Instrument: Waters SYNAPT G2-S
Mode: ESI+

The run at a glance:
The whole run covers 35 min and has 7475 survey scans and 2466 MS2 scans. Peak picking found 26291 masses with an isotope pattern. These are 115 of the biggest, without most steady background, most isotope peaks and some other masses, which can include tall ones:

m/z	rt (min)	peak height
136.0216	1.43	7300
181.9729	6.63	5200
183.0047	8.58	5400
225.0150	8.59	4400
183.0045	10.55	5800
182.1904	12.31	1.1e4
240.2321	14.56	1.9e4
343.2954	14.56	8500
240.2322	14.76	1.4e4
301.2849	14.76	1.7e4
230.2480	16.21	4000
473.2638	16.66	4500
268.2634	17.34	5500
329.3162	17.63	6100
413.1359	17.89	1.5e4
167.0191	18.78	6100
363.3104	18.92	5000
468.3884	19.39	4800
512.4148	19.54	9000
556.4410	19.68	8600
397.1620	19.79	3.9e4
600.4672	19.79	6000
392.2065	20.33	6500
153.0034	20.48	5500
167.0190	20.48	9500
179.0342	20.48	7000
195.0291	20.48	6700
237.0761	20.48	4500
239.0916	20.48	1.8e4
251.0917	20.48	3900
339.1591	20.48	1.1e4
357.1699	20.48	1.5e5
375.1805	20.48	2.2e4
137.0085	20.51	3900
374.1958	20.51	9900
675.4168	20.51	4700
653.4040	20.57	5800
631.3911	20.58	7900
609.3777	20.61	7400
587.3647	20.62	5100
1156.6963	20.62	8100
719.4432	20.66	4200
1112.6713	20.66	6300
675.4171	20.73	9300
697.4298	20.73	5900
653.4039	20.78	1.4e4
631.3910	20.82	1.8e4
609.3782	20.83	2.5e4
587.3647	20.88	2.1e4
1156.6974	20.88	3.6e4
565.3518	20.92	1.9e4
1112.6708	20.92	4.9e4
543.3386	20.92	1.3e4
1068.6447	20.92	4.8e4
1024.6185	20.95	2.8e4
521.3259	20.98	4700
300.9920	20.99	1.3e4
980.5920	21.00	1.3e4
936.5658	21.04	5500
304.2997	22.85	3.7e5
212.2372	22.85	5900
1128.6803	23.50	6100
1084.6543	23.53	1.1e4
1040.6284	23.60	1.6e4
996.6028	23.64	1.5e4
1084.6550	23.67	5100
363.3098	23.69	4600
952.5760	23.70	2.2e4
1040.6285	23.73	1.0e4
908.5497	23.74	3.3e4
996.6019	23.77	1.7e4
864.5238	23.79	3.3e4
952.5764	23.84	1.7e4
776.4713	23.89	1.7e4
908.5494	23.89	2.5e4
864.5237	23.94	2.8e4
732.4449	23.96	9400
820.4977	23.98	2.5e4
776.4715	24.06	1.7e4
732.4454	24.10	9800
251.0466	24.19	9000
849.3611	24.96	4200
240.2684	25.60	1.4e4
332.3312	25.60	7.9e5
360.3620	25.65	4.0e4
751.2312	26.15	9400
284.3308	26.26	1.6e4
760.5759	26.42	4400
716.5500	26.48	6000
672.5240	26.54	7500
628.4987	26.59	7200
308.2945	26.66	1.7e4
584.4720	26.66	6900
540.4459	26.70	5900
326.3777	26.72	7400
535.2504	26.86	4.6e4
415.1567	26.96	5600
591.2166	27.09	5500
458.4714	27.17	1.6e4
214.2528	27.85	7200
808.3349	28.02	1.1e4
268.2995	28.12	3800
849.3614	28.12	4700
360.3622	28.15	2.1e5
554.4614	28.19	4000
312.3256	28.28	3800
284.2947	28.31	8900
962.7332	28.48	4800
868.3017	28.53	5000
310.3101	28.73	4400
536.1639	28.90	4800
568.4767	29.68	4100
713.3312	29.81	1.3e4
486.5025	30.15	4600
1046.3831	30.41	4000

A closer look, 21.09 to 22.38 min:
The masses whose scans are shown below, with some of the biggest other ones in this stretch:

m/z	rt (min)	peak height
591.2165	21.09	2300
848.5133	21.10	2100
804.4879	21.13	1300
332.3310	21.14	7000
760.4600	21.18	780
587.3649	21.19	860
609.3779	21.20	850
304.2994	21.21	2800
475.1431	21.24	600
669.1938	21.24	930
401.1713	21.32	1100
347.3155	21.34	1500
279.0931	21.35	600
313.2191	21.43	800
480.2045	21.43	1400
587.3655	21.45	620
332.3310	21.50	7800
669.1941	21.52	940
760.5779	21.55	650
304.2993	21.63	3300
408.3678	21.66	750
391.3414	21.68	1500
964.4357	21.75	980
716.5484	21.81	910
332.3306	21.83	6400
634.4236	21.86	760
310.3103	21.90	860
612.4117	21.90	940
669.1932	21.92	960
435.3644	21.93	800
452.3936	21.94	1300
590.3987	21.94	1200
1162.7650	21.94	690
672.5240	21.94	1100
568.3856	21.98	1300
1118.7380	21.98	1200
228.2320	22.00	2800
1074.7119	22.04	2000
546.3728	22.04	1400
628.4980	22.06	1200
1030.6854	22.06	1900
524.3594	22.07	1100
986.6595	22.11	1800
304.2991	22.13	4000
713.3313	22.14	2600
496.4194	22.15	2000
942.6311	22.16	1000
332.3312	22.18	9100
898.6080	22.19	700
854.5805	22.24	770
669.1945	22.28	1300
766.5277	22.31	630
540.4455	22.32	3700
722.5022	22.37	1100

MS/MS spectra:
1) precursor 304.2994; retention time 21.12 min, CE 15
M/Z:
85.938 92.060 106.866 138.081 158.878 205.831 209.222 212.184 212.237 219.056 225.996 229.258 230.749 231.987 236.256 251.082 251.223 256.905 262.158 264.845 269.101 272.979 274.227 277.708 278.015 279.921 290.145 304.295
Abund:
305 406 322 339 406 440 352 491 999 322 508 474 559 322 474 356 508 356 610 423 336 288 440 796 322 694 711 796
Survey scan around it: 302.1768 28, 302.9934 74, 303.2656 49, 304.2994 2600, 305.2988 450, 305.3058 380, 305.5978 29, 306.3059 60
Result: Ion formula probably C21H38N+. Much of the strong signal is not assigned to this ion.

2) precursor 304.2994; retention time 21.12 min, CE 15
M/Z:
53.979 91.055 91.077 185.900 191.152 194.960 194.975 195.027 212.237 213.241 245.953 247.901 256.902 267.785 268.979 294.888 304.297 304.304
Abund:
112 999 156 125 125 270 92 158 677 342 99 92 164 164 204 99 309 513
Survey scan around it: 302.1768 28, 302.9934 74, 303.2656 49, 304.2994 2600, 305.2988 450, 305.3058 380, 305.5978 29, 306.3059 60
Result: Benzododecinium, CCCCCCCCCCCC[N+](C)(C)Cc1ccccc1 or a close isomer (C21H38N, [M]+).

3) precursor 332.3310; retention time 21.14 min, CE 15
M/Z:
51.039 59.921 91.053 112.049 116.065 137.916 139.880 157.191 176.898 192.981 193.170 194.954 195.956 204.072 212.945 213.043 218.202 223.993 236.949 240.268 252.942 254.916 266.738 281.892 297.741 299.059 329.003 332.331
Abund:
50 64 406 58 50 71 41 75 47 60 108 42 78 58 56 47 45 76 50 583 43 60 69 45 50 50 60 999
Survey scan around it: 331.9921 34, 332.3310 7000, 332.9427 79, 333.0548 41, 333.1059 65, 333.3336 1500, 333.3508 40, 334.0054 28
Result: Tentatively Benzyl-dimethyl-tetradecylammonium, CCCCCCCCCCCCCC[N+](C)(C)Cc1ccccc1 or a related isomer (C23H42N, [M]+). Likely class: Benzene and substituted derivatives.
Assigned peaks:
- 91.053: C7H7+
- 240.268: C16H34N+
- 332.331: precursor

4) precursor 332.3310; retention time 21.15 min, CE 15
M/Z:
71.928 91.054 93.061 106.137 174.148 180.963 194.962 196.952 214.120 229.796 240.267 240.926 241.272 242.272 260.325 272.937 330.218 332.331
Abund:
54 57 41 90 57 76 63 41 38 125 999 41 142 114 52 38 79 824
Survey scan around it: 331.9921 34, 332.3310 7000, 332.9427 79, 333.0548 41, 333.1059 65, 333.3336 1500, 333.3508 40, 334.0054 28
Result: Tentatively Benzyl-dimethyl-tetradecylammonium, CCCCCCCCCCCCCC[N+](C)(C)Cc1ccccc1 or a related isomer (C23H42N, [M]+). Likely class: Benzene and substituted derivatives. A better scan would help confirm this.
Assigned peaks:
- 91.054: C7H7+
- 240.267: C16H34N+
- 332.331: precursor

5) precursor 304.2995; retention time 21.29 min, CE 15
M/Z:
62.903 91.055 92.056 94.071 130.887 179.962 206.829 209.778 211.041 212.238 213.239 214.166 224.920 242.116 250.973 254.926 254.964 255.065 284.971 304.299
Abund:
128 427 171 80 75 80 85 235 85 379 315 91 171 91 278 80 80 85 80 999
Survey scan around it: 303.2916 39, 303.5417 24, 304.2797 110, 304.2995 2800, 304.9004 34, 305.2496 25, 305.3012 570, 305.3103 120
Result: Likely Benzododecinium, CCCCCCCCCCCC[N+](C)(C)Cc1ccccc1 or a close isomer (C21H38N, [M]+).

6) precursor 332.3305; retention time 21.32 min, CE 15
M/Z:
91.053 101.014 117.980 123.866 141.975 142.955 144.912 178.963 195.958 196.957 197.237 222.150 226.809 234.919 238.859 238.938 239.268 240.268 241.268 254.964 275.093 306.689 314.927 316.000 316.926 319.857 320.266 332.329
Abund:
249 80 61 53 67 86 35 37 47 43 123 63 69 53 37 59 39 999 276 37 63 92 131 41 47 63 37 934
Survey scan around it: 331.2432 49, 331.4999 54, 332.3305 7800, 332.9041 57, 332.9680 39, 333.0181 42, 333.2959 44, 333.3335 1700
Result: Tentatively Benzyl-dimethyl-tetradecylammonium, CCCCCCCCCCCCCC[N+](C)(C)Cc1ccccc1 or a related isomer (C23H42N, [M]+). Likely class: Benzene and substituted derivatives.
Assigned peaks:
- 91.053: C7H7+
- 240.268: C16H34N+
- 332.329: precursor

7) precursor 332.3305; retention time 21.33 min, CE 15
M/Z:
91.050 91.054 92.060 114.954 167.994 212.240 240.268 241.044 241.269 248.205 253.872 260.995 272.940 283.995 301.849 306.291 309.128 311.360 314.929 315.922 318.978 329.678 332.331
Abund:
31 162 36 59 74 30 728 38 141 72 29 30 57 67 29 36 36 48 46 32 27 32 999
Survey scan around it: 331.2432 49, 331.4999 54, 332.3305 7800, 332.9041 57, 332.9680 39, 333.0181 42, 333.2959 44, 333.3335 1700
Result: Tentatively Benzyl-dimethyl-tetradecylammonium, CCCCCCCCCCCCCC[N+](C)(C)Cc1ccccc1 or a related isomer (C23H42N, [M]+). Likely class: Benzene and substituted derivatives. A better scan would help confirm this.
Assigned peaks:
- 91.054: C7H7+
- 240.268: C16H34N+
- 332.331: precursor

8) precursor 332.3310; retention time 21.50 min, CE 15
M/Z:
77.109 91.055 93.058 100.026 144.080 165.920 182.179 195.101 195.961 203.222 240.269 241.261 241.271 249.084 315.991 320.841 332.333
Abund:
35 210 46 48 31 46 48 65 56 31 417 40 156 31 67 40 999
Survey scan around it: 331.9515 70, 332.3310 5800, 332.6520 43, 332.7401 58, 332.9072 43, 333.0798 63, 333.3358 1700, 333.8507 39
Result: Tentatively Benzyl-dimethyl-tetradecylammonium, CCCCCCCCCCCCCC[N+](C)(C)Cc1ccccc1 or a related isomer (C23H42N, [M]+). A better scan would help confirm this.
Assigned peaks:
- 91.055: C7H7+
- 240.269: C16H34N+
- 332.333: precursor

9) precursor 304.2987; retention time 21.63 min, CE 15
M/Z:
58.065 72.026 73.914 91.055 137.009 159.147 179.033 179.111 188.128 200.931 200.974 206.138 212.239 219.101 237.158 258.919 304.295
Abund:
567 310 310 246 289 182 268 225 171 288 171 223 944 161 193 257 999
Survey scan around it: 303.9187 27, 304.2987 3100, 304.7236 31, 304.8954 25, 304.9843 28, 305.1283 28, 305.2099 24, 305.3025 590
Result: Ion formula C21H38N+; adduct and structure open.

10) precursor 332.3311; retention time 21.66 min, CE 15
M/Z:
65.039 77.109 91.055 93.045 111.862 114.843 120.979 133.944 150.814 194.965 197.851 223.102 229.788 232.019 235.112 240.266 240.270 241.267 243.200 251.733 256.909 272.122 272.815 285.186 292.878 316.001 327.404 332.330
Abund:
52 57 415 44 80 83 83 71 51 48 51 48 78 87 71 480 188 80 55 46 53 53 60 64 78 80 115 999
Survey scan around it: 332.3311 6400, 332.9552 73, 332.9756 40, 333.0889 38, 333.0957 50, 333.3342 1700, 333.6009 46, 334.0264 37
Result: Tentatively Benzyl-dimethyl-tetradecylammonium, CCCCCCCCCCCCCC[N+](C)(C)Cc1ccccc1 or a related isomer (C23H42N, [M]+).

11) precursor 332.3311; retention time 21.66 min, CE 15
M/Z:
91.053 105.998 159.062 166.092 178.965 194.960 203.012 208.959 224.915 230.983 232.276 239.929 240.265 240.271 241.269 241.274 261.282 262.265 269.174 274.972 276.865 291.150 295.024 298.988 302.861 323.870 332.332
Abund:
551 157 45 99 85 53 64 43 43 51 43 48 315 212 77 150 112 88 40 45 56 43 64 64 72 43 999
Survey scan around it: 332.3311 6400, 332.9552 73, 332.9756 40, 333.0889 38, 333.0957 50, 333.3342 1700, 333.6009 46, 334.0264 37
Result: Tentatively Benzyl-dimethyl-tetradecylammonium, CCCCCCCCCCCCCC[N+](C)(C)Cc1ccccc1 or a related isomer (C23H42N, [M]+). Likely class: Benzene and substituted derivatives.
Assigned peaks:
- 91.053: C7H7+
- 240.265: C16H34N+
- 332.332: precursor

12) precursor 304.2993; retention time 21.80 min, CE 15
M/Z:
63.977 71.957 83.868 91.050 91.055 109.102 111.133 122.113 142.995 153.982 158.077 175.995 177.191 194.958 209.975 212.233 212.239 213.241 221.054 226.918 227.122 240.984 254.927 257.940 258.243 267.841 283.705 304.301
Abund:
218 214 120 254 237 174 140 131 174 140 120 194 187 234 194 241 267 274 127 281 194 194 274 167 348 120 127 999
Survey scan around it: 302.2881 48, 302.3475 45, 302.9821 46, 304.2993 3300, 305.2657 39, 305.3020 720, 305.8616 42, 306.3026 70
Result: Ion formula C21H38N+; adduct and structure open. A better scan would help confirm this. Much of the strong signal is not assigned to this ion.

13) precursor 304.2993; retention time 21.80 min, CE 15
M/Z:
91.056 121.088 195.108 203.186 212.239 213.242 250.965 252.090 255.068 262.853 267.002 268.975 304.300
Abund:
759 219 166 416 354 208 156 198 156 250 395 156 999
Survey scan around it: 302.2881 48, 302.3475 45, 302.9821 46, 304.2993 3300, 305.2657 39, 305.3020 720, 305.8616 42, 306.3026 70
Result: Ion formula probably C21H38N+. Much of the strong signal is not assigned to this ion.

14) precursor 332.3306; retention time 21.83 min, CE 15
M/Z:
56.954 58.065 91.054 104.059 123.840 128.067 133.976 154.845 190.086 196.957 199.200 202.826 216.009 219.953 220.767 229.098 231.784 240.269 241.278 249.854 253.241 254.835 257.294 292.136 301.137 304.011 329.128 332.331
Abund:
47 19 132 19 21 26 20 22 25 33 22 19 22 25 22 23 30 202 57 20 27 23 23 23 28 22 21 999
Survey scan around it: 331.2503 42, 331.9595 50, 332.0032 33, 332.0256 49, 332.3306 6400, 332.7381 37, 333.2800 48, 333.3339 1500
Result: Tentatively Benzyl-dimethyl-tetradecylammonium, CCCCCCCCCCCCCC[N+](C)(C)Cc1ccccc1 or a related isomer (C23H42N, [M]+).

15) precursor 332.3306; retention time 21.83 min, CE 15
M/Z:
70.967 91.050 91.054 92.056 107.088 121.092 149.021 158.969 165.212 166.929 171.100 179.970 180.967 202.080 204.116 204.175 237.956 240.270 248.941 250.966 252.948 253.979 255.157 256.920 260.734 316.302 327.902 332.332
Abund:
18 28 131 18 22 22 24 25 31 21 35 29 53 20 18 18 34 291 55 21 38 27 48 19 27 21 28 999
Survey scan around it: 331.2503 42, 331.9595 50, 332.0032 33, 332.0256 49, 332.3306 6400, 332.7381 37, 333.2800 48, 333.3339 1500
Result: Tentatively Benzyl-dimethyl-tetradecylammonium, CCCCCCCCCCCCCC[N+](C)(C)Cc1ccccc1 or a related isomer (C23H42N, [M]+). Likely class: Benzene and substituted derivatives.
Assigned peaks:
- 91.054: C7H7+
- 204.175: C14H22N+
- 240.270: C16H34N+
- 316.302: C22H38N+
- 332.332: precursor

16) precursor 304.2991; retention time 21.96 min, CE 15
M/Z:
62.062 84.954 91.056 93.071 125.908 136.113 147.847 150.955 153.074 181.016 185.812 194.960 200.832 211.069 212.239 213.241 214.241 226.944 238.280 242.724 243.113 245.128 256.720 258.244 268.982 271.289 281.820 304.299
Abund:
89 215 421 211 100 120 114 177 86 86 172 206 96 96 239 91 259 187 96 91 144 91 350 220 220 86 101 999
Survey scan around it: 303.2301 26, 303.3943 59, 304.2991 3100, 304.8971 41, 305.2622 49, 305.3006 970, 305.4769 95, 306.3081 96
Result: Ion formula C21H38N+; adduct and structure open. A better scan would help confirm this. Much of the strong signal is not assigned to this ion.

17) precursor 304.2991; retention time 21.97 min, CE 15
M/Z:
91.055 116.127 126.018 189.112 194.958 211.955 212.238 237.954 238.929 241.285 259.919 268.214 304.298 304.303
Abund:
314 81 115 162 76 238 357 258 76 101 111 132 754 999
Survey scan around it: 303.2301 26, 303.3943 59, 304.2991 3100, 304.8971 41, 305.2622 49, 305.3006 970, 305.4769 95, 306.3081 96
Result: Tentatively Benzododecinium, CCCCCCCCCCCC[N+](C)(C)Cc1ccccc1 or a related isomer (C21H38N, [M]+).

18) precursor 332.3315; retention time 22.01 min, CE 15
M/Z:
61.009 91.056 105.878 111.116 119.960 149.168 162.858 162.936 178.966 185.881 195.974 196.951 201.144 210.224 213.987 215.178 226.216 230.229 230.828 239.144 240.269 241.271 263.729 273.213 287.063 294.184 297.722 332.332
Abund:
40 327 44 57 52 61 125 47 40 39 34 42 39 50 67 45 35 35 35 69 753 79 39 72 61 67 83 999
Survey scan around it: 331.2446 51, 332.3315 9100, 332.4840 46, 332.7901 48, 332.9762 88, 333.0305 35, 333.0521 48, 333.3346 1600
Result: Tentatively Benzyl-dimethyl-tetradecylammonium, CCCCCCCCCCCCCC[N+](C)(C)Cc1ccccc1 or a related isomer (C23H42N, [M]+).
Assigned peaks:
- 91.056: C7H7+
- 111.116: C8H15+
- 240.269: C16H34N+
- 332.332: precursor

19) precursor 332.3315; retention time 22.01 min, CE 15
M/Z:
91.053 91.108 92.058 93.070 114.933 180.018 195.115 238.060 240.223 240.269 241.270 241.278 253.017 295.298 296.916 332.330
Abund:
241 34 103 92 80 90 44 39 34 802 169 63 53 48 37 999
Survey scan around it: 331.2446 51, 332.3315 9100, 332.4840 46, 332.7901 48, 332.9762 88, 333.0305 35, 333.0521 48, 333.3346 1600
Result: Tentatively Benzyl-dimethyl-tetradecylammonium, CCCCCCCCCCCCCC[N+](C)(C)Cc1ccccc1 or a related isomer (C23H42N, [M]+). A better scan would help confirm this.
Assigned peaks:
- 91.053: C7H7+
- 93.070: C7H9+
- 240.269: C16H34N+
- 332.330: precursor

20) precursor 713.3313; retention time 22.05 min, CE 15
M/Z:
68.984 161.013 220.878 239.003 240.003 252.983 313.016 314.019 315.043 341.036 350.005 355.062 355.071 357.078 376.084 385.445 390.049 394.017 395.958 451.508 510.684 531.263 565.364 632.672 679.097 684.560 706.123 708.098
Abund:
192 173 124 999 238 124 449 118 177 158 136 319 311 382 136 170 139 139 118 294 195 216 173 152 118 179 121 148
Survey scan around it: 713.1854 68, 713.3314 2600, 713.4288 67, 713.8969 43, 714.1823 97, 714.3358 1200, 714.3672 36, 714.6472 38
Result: Tentative formulas, best first: C35H54O13P+, score 0.25.

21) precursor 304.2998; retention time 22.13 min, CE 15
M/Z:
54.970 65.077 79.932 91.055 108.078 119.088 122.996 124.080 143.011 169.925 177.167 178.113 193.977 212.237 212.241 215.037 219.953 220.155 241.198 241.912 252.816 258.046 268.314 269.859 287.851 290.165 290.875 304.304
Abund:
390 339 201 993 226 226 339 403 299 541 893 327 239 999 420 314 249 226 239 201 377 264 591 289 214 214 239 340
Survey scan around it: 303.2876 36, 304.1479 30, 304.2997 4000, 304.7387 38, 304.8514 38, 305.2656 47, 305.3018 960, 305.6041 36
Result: Tentatively Benzododecinium, CCCCCCCCCCCC[N+](C)(C)Cc1ccccc1 or a related isomer (C21H38N, [M]+). Much of the strong signal is not assigned to this ion.

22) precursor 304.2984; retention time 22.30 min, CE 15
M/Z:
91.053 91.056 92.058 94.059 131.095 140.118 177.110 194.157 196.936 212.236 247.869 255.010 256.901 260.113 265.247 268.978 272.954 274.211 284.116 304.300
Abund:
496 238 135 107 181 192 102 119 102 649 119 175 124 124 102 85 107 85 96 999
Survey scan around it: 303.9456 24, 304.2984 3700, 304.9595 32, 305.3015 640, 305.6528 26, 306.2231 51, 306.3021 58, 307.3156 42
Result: Tentatively Benzododecinium, CCCCCCCCCCCC[N+](C)(C)Cc1ccccc1 or a related isomer (C21H38N, [M]+).

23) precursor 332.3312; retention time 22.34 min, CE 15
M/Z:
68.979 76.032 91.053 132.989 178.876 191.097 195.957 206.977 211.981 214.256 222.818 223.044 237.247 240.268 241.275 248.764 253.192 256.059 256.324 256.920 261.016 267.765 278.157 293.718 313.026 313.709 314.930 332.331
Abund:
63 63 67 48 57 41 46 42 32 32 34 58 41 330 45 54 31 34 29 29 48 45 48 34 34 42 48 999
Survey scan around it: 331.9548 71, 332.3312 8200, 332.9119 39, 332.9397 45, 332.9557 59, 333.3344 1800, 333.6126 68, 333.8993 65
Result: Tentatively Benzyl-dimethyl-tetradecylammonium, CCCCCCCCCCCCCC[N+](C)(C)Cc1ccccc1 or a related isomer (C23H42N, [M]+).

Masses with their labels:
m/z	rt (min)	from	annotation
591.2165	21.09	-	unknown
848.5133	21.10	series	probably an ethoxylated polymer, in a series with steps of C2H4O
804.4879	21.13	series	probably an ethoxylated polymer, in a series with steps of C2H4O
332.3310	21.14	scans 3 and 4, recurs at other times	tentatively Benzyl-dimethyl-tetradecylammonium or an isomer, C23H42N [M]+, usually a lab contaminant (perhaps background, or a peak's tail)
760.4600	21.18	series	probably an ethoxylated polymer, in a series with steps of C2H4O
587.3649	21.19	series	probably an ethoxylated polymer, in a series with steps of C2H4O
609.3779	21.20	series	probably an ethoxylated polymer, in a series with steps of C2H4O
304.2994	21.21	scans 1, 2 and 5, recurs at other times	likely Benzododecinium or an isomer, C21H38N [M]+, usually a lab contaminant (perhaps background, or a peak's tail)
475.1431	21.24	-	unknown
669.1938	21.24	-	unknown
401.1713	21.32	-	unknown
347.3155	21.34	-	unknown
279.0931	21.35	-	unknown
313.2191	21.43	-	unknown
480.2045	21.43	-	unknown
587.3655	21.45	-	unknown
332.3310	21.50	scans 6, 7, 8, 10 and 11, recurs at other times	tentatively Benzyl-dimethyl-tetradecylammonium or an isomer, C23H42N [M]+, usually a lab contaminant (perhaps background, or a peak's tail)
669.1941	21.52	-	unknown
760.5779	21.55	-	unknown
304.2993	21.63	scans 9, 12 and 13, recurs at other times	probably C21H38N+ (perhaps background, or a peak's tail)
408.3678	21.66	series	probably an ethoxylated polymer, in a series with steps of C2H4O
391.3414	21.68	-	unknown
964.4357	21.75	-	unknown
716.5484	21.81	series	probably an ethoxylated polymer, in a series with steps of C2H4O
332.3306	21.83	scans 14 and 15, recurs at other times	tentatively Benzyl-dimethyl-tetradecylammonium or an isomer, C23H42N [M]+, usually a lab contaminant (perhaps background, or a peak's tail)
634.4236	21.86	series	probably an ethoxylated polymer, in a series with steps of C2H4O
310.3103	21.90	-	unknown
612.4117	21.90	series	probably an ethoxylated polymer, in a series with steps of C2H4O
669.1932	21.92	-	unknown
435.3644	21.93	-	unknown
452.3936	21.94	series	probably an ethoxylated polymer, in a series with steps of C2H4O
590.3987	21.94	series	probably an ethoxylated polymer, in a series with steps of C2H4O
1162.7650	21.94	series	probably an ethoxylated polymer, in a series with steps of C2H4O
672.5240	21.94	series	probably an ethoxylated polymer, in a series with steps of C2H4O
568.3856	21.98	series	probably an ethoxylated polymer, in a series with steps of C2H4O
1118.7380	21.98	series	probably an ethoxylated polymer, in a series with steps of C2H4O
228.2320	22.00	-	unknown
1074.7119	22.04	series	probably an ethoxylated polymer, in a series with steps of C2H4O
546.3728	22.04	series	probably an ethoxylated polymer, in a series with steps of C2H4O
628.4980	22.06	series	probably an ethoxylated polymer, in a series with steps of C2H4O
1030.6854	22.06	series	probably an ethoxylated polymer, in a series with steps of C2H4O
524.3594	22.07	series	probably an ethoxylated polymer, in a series with steps of C2H4O
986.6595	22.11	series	probably an ethoxylated polymer, in a series with steps of C2H4O
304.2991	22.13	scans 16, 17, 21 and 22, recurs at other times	tentatively Benzododecinium or an isomer, C21H38N [M]+, usually a lab contaminant (perhaps background, or a peak's tail)
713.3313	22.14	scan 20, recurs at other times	unknown (perhaps background, or a peak's tail)
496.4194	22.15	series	probably an ethoxylated polymer, in a series with steps of C2H4O
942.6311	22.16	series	probably an ethoxylated polymer, in a series with steps of C2H4O
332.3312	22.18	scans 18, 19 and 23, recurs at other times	tentatively Benzyl-dimethyl-tetradecylammonium or an isomer, C23H42N [M]+, usually a lab contaminant (perhaps background, or a peak's tail)
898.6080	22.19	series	probably an ethoxylated polymer, in a series with steps of C2H4O
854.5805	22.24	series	probably an ethoxylated polymer, in a series with steps of C2H4O
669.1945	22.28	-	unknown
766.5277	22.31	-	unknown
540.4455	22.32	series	probably an ethoxylated polymer, in a series with steps of C2H4O
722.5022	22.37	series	probably an ethoxylated polymer, in a series with steps of C2H4O